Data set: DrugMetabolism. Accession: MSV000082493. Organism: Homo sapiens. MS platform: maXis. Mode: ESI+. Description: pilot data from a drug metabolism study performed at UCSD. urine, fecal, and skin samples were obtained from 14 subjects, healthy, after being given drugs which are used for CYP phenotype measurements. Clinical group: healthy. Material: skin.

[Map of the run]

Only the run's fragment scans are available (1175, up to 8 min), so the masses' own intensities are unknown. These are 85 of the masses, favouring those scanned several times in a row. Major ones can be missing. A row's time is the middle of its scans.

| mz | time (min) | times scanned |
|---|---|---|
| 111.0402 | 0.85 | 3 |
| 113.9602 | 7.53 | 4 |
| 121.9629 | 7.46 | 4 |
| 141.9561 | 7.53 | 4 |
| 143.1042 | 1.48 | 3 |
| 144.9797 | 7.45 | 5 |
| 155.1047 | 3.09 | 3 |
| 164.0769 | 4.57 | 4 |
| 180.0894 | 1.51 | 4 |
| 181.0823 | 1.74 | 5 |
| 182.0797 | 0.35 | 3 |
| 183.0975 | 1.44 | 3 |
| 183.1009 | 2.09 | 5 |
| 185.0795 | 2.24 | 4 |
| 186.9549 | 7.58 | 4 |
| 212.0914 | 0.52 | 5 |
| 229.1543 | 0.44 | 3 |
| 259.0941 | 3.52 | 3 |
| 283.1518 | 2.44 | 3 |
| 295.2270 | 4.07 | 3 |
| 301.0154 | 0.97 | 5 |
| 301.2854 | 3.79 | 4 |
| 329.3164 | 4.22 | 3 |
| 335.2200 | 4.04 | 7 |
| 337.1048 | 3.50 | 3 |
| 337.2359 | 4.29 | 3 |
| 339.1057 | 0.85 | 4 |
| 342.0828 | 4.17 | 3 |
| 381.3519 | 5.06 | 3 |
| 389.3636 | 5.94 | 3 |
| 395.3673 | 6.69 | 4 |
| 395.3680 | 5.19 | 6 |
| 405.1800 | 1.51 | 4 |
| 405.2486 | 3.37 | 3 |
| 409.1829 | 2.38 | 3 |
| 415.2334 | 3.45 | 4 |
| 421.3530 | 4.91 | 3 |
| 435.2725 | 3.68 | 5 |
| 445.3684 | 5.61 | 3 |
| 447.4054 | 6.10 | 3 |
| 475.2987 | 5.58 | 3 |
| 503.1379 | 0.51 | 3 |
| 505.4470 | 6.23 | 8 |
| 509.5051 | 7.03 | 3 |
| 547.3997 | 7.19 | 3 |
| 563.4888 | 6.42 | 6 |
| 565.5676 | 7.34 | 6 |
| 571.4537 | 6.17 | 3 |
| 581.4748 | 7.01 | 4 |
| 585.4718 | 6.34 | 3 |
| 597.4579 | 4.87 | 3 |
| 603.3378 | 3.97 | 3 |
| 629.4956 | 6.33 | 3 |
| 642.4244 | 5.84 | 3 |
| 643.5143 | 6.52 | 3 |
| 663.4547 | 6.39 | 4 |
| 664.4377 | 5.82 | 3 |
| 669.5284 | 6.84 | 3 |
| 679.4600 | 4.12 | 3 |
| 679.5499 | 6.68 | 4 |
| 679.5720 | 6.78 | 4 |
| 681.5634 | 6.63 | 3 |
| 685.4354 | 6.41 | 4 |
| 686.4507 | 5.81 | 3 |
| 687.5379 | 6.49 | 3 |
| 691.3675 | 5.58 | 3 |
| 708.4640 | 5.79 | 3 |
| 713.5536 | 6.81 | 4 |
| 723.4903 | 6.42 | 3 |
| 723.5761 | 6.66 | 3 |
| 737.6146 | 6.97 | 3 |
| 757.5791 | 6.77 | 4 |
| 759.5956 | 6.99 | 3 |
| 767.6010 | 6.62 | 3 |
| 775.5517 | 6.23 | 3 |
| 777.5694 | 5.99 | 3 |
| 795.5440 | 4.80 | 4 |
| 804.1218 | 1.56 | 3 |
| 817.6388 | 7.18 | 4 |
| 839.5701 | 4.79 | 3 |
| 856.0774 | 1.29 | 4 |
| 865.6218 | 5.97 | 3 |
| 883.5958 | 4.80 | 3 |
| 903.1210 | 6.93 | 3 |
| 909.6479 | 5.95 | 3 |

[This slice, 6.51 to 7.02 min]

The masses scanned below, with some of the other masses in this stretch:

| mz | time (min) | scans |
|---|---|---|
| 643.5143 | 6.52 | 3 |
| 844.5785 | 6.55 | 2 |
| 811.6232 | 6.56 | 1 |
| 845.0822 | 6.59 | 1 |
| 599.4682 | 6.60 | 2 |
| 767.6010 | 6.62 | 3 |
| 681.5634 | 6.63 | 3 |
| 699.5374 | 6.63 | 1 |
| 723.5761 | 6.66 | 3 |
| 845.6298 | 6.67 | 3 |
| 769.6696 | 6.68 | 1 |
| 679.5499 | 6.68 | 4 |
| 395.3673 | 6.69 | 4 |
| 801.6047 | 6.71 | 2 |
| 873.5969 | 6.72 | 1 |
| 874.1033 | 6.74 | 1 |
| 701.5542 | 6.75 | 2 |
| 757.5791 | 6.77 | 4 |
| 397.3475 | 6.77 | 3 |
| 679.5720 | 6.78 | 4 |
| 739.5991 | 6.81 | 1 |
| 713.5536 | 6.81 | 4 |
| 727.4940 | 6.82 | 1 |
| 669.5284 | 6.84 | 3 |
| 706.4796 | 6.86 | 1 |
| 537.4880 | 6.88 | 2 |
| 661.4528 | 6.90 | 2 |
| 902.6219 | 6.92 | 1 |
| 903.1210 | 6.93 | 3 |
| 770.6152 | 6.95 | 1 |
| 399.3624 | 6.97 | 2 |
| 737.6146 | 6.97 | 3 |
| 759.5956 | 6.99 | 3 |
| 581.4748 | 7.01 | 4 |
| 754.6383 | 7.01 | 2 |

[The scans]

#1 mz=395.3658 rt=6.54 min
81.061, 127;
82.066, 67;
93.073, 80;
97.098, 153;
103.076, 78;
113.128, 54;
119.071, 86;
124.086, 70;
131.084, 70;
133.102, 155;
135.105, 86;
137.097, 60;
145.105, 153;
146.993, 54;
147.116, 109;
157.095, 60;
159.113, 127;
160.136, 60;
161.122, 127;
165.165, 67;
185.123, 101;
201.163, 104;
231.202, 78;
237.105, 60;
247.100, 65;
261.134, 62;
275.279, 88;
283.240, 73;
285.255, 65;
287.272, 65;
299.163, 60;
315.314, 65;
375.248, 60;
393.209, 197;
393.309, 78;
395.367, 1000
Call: The ion is C29H47+. This scan alone may not settle the call.

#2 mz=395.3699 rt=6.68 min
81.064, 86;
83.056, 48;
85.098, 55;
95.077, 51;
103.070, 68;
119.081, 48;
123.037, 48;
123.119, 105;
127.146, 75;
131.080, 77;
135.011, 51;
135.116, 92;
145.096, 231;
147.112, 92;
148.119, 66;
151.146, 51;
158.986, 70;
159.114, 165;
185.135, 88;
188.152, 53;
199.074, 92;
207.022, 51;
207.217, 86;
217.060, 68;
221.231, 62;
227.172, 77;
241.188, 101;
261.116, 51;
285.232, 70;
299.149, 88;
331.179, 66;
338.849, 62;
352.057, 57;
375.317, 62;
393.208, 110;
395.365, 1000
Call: Tentative composition C29H47+. This scan alone may not settle the call.

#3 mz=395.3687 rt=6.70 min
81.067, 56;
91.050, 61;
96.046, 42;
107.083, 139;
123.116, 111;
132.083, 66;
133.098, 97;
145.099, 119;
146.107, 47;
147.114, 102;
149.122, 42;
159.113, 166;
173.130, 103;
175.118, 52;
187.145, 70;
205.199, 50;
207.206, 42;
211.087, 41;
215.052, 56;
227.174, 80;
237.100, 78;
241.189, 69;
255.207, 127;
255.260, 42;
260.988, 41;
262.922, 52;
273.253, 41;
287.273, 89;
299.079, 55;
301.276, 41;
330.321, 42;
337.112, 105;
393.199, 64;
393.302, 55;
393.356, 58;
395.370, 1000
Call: Tentative composition C29H47+. This scan alone may not settle the call.

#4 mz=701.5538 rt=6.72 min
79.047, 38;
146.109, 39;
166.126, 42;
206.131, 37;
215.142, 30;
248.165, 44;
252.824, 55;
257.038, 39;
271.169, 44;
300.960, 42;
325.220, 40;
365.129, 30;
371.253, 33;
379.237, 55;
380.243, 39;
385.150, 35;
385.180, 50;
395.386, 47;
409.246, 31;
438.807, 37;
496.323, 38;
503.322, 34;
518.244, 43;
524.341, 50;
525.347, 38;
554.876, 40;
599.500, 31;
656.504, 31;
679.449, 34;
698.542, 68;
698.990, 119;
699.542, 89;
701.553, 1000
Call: Tentative composition C38H78NaO9+. Another ion of the same compound would help confirm this.

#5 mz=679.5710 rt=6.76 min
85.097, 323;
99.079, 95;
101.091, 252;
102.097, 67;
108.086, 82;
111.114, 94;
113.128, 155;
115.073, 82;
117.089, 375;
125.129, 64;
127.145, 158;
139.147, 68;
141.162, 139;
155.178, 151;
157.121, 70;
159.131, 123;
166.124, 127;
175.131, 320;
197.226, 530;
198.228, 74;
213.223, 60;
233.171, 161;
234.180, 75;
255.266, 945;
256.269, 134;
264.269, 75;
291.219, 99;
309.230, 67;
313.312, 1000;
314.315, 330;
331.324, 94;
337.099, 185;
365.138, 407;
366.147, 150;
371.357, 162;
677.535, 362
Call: Likely formula C38H78O9 ([M+H]+, ion C38H79O9+).

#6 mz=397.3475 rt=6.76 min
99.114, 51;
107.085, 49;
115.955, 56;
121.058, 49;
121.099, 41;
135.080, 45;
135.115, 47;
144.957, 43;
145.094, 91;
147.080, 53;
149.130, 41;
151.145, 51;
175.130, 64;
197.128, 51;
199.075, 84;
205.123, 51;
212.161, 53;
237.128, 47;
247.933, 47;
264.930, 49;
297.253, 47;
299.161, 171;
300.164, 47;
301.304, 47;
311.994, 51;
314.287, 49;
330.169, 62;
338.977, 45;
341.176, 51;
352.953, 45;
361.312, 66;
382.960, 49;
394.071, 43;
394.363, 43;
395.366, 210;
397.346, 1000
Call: The ion is C28H45O+. This scan alone may not settle the call.

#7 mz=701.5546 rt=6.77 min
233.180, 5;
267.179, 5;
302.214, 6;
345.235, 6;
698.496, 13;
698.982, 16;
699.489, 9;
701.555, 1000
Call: Elutes with scan 5, and together they fit one molecule, C38H78O9, as [M+H]+ there and [M+Na]+ here. So this ion is probably C38H78NaO9+.

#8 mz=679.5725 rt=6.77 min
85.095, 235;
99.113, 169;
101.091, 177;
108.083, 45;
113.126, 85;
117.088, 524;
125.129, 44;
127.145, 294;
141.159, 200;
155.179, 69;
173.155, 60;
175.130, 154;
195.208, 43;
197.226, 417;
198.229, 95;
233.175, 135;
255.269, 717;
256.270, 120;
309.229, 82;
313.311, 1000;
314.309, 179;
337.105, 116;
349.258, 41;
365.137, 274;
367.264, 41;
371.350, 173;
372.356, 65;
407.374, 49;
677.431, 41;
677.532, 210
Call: Likely formula C38H78O9 ([M+H]+, ion C38H79O9+). Estimated probability 0.77.
Peak formulas, by exact mass: m/z 371.350 C23H47O3+; m/z 349.258 C18H37O6+; m/z 313.311 C20H41O2+; m/z 255.269 C17H35O+; m/z 233.175 C12H25O4+; m/z 197.226 C14H29+; m/z 175.130 C9H19O3+; m/z 155.179 C11H23+
Candidates for C38H78O9 [M+H]+, with the chance of each: 0.13 CCCCCCCCCCCCCCOCC(C)OCC(C)OCC(C)OCC(C)OCC(C)OCC(C)OCC(C)OCC(C)O (in silico); 0.87 something else

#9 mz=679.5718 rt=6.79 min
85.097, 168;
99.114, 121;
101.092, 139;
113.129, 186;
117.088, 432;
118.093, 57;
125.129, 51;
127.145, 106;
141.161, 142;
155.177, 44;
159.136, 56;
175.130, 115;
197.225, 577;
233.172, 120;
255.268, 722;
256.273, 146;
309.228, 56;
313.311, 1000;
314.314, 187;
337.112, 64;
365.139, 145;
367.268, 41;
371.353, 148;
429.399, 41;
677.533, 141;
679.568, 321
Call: Likely formula C38H78O9 ([M+H]+, ion C38H79O9+). Estimated probability 0.77.
Peak formulas, by exact mass: m/z 679.568 C38H79O9+ (precursor); m/z 371.353 C23H47O3+; m/z 367.268 C18H39O7+; m/z 313.311 C20H41O2+; m/z 309.228 C15H33O6+; m/z 255.268 C17H35O+; m/z 233.172 C12H25O4+; m/z 197.225 C14H29+; m/z 175.130 C9H19O3+; m/z 159.136 C9H19O2+; m/z 155.177 C11H23+
Candidates for C38H78O9 [M+H]+, with the chance of each: 0.13 CCCCCCCCCCCCCCOCC(C)OCC(C)OCC(C)OCC(C)OCC(C)OCC(C)OCC(C)OCC(C)O (in silico); 0.87 something else

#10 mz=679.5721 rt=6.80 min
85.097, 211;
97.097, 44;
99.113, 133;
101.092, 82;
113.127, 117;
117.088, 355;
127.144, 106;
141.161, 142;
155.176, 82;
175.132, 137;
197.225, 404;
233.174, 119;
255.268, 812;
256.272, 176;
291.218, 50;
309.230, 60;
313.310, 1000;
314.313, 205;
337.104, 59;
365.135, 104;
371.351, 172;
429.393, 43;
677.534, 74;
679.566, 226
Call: Likely formula C38H78O9 ([M+H]+, ion C38H79O9+). Estimated probability 0.77.
Peak formulas, by exact mass: m/z 679.566 C38H79O9+ (precursor); m/z 429.393 C26H53O4+; m/z 371.351 C23H47O3+; m/z 313.310 C20H41O2+; m/z 291.218 C15H31O5+; m/z 255.268 C17H35O+; m/z 233.174 C12H25O4+; m/z 197.225 C14H29+; m/z 175.132 C9H19O3+
Candidates for C38H78O9 [M+H]+, with the chance of each: 0.13 CCCCCCCCCCCCCCOCC(C)OCC(C)OCC(C)OCC(C)OCC(C)OCC(C)OCC(C)OCC(C)O (in silico); 0.87 something else

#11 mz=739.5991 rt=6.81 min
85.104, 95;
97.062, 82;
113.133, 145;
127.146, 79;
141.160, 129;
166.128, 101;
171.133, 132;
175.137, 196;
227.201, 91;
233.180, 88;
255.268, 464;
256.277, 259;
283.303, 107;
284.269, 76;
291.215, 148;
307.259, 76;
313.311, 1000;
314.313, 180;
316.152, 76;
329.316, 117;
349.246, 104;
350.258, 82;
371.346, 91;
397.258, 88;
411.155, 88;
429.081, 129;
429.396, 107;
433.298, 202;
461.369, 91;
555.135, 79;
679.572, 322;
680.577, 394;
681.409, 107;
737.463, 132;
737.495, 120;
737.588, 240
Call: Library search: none. No confident formula. Mass differences fit C2H4O2 to 679.572. Low-mass fragments fit 113.133 C8H17+.

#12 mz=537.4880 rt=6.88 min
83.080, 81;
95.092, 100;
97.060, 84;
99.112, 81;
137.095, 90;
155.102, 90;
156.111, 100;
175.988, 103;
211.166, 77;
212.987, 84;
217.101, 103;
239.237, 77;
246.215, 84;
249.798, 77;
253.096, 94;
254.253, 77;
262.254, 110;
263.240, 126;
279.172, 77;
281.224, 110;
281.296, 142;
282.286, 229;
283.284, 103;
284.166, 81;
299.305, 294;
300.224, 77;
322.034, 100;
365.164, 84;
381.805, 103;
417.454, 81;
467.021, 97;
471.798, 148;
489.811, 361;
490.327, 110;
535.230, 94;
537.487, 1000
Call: Tentative composition C34H65O4+. Another ion of the same compound would help confirm this.

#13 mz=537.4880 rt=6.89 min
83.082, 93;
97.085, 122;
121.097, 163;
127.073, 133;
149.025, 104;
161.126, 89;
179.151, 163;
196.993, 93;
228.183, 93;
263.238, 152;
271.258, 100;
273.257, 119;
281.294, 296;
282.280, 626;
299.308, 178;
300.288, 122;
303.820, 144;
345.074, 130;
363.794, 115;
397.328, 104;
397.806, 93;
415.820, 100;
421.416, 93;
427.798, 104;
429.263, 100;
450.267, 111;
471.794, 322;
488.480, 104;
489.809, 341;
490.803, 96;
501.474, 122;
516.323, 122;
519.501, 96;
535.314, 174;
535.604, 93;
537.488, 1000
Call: Tentative composition C34H65O4+. Another ion of the same compound would help confirm this.

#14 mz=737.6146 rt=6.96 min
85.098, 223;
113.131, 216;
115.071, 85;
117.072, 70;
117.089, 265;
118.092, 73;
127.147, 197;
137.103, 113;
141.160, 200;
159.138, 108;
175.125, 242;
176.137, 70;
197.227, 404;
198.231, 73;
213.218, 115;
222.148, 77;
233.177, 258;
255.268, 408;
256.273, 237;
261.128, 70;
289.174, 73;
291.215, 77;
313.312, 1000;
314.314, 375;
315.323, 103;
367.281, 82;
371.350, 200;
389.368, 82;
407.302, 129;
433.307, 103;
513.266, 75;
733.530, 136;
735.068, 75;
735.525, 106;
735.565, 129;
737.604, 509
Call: Likely formula C41H84O10 ([M+H]+, ion C41H85O10+). Estimated probability 0.73. Likely class: Organooxygen compounds.
Peak formulas, by exact mass: m/z 737.604 C41H85O10+ (precursor); m/z 407.302 C21H43O7+; m/z 371.350 C23H47O3+; m/z 367.281 C22H39O4+; m/z 315.323 C20H43O2+; m/z 313.312 C20H41O2+; m/z 291.215 C15H31O5+; m/z 255.268 C17H35O+; m/z 197.227 C14H29+; m/z 159.138 C9H19O2+; m/z 127.147 C9H19+; m/z 117.089 C6H13O2+; m/z 113.131 C8H17+
Candidates for C41H84O10 [M+H]+, with the chance of each: 0.13 CCCCCCCCCCCCCCOCC(C)OCC(C)OCC(C)OCC(C)OCC(C)OCC(C)OCC(C)OCC(C)OCC(C)O (in silico); 0.87 something else

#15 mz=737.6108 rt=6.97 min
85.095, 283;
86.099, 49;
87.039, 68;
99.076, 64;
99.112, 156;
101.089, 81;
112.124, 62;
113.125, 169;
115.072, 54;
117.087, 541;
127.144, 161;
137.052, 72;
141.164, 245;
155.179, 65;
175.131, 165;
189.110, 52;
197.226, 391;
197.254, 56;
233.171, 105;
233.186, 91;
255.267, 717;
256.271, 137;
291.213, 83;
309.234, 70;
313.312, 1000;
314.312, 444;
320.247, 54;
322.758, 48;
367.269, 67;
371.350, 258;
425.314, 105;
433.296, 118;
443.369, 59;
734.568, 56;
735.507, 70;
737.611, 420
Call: Likely formula C41H84O10 ([M+H]+, ion C41H85O10+). Estimated probability 0.75. Likely class: Organooxygen compounds.
Peak formulas, by exact mass: m/z 737.611 C41H85O10+ (precursor); m/z 371.350 C23H47O3+; m/z 367.269 C18H39O7+; m/z 313.312 C20H41O2+; m/z 291.213 C15H31O5+; m/z 255.267 C17H35O+; m/z 197.226 C14H29+; m/z 189.110 C9H17O4+; m/z 175.131 C9H19O3+; m/z 155.179 C11H23+; m/z 141.164 C10H21+
Candidates for C41H84O10 [M+H]+, with the chance of each: 0.13 CCCCCCCCCCCCCCOCC(C)OCC(C)OCC(C)OCC(C)OCC(C)OCC(C)OCC(C)OCC(C)OCC(C)O (in silico); 0.87 something else

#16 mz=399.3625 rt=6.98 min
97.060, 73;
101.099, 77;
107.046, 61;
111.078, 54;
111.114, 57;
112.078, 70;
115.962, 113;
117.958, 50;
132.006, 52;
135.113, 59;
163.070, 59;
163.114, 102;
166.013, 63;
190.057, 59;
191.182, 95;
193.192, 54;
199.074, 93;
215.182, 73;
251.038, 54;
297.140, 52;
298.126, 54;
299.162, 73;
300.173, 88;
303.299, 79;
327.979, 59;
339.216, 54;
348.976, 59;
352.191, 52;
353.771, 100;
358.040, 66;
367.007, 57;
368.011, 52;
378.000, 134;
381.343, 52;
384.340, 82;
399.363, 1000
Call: Tentative composition C28H47O+. This scan alone may not settle the call.

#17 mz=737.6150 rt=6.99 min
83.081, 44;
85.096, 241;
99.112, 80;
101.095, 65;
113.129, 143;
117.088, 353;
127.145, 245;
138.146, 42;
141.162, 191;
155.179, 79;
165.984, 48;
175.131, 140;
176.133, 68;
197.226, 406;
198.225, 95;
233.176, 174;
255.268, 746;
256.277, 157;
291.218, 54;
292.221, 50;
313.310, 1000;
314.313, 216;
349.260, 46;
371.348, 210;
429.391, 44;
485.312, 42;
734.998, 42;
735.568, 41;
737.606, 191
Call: Likely formula C41H84O10 ([M+H]+, ion C41H85O10+). Estimated probability 0.76.
Peak formulas, by exact mass: m/z 737.606 C41H85O10+ (precursor); m/z 429.391 C26H53O4+; m/z 371.348 C23H47O3+; m/z 349.260 C18H37O6+; m/z 313.310 C20H41O2+; m/z 291.218 C15H31O5+; m/z 255.268 C17H35O+; m/z 233.176 C12H25O4+; m/z 197.226 C14H29+; m/z 175.131 C9H19O3+; m/z 155.179 C11H23+; m/z 141.162 C10H21+; m/z 101.095 C6H13O+
Candidates for C41H84O10 [M+H]+, with the chance of each: 0.13 CCCCCCCCCCCCCCOCC(C)OCC(C)OCC(C)OCC(C)OCC(C)OCC(C)OCC(C)OCC(C)OCC(C)O (in silico); 0.87 something else

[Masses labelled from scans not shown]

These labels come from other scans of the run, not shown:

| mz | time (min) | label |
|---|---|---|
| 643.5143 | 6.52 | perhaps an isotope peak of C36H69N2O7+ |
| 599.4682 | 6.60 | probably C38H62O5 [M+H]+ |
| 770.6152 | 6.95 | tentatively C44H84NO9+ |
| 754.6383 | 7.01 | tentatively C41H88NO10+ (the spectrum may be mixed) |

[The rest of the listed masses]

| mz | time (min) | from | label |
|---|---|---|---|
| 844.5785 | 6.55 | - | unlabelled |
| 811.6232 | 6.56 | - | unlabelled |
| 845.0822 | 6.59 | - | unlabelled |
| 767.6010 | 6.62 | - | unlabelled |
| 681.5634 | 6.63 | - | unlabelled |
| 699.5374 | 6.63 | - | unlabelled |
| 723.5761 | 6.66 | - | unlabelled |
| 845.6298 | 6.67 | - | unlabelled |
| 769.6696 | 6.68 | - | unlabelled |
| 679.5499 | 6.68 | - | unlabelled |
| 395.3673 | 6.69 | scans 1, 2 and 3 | probably C29H47+ |
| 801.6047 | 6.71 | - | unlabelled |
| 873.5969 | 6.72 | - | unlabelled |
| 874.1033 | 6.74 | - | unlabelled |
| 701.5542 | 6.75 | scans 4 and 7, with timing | probably [M+Na]+ of the molecule that gives 679.5720 (C38H78O9) |
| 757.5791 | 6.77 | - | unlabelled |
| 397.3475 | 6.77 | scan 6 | probably C28H45O+ |
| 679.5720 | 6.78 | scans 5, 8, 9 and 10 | probably C38H78O9 [M+H]+ |
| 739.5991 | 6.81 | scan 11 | unlabelled |
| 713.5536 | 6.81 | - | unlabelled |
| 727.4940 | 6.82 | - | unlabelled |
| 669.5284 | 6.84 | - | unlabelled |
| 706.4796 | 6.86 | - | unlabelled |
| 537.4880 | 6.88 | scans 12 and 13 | tentatively C34H65O4+ |
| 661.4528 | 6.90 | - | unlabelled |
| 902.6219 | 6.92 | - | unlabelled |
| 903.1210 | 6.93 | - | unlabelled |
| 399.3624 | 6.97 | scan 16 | tentatively C28H47O+ |
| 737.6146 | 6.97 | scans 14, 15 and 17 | probably C41H84O10 [M+H]+ |
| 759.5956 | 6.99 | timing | probably [M+Na]+ of the molecule that gives 737.6146 (C41H84O10) |
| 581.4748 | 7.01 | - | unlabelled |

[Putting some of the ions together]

- At 6.78 min, 2 masses probably come from one molecule, C38H78O9: 679.5720 [M+H]+ and 701.5542 [M+Na]+.
- At 6.97 min, 2 masses probably come from one molecule, C41H84O10: 737.6146 [M+H]+ and 759.5956 [M+Na]+.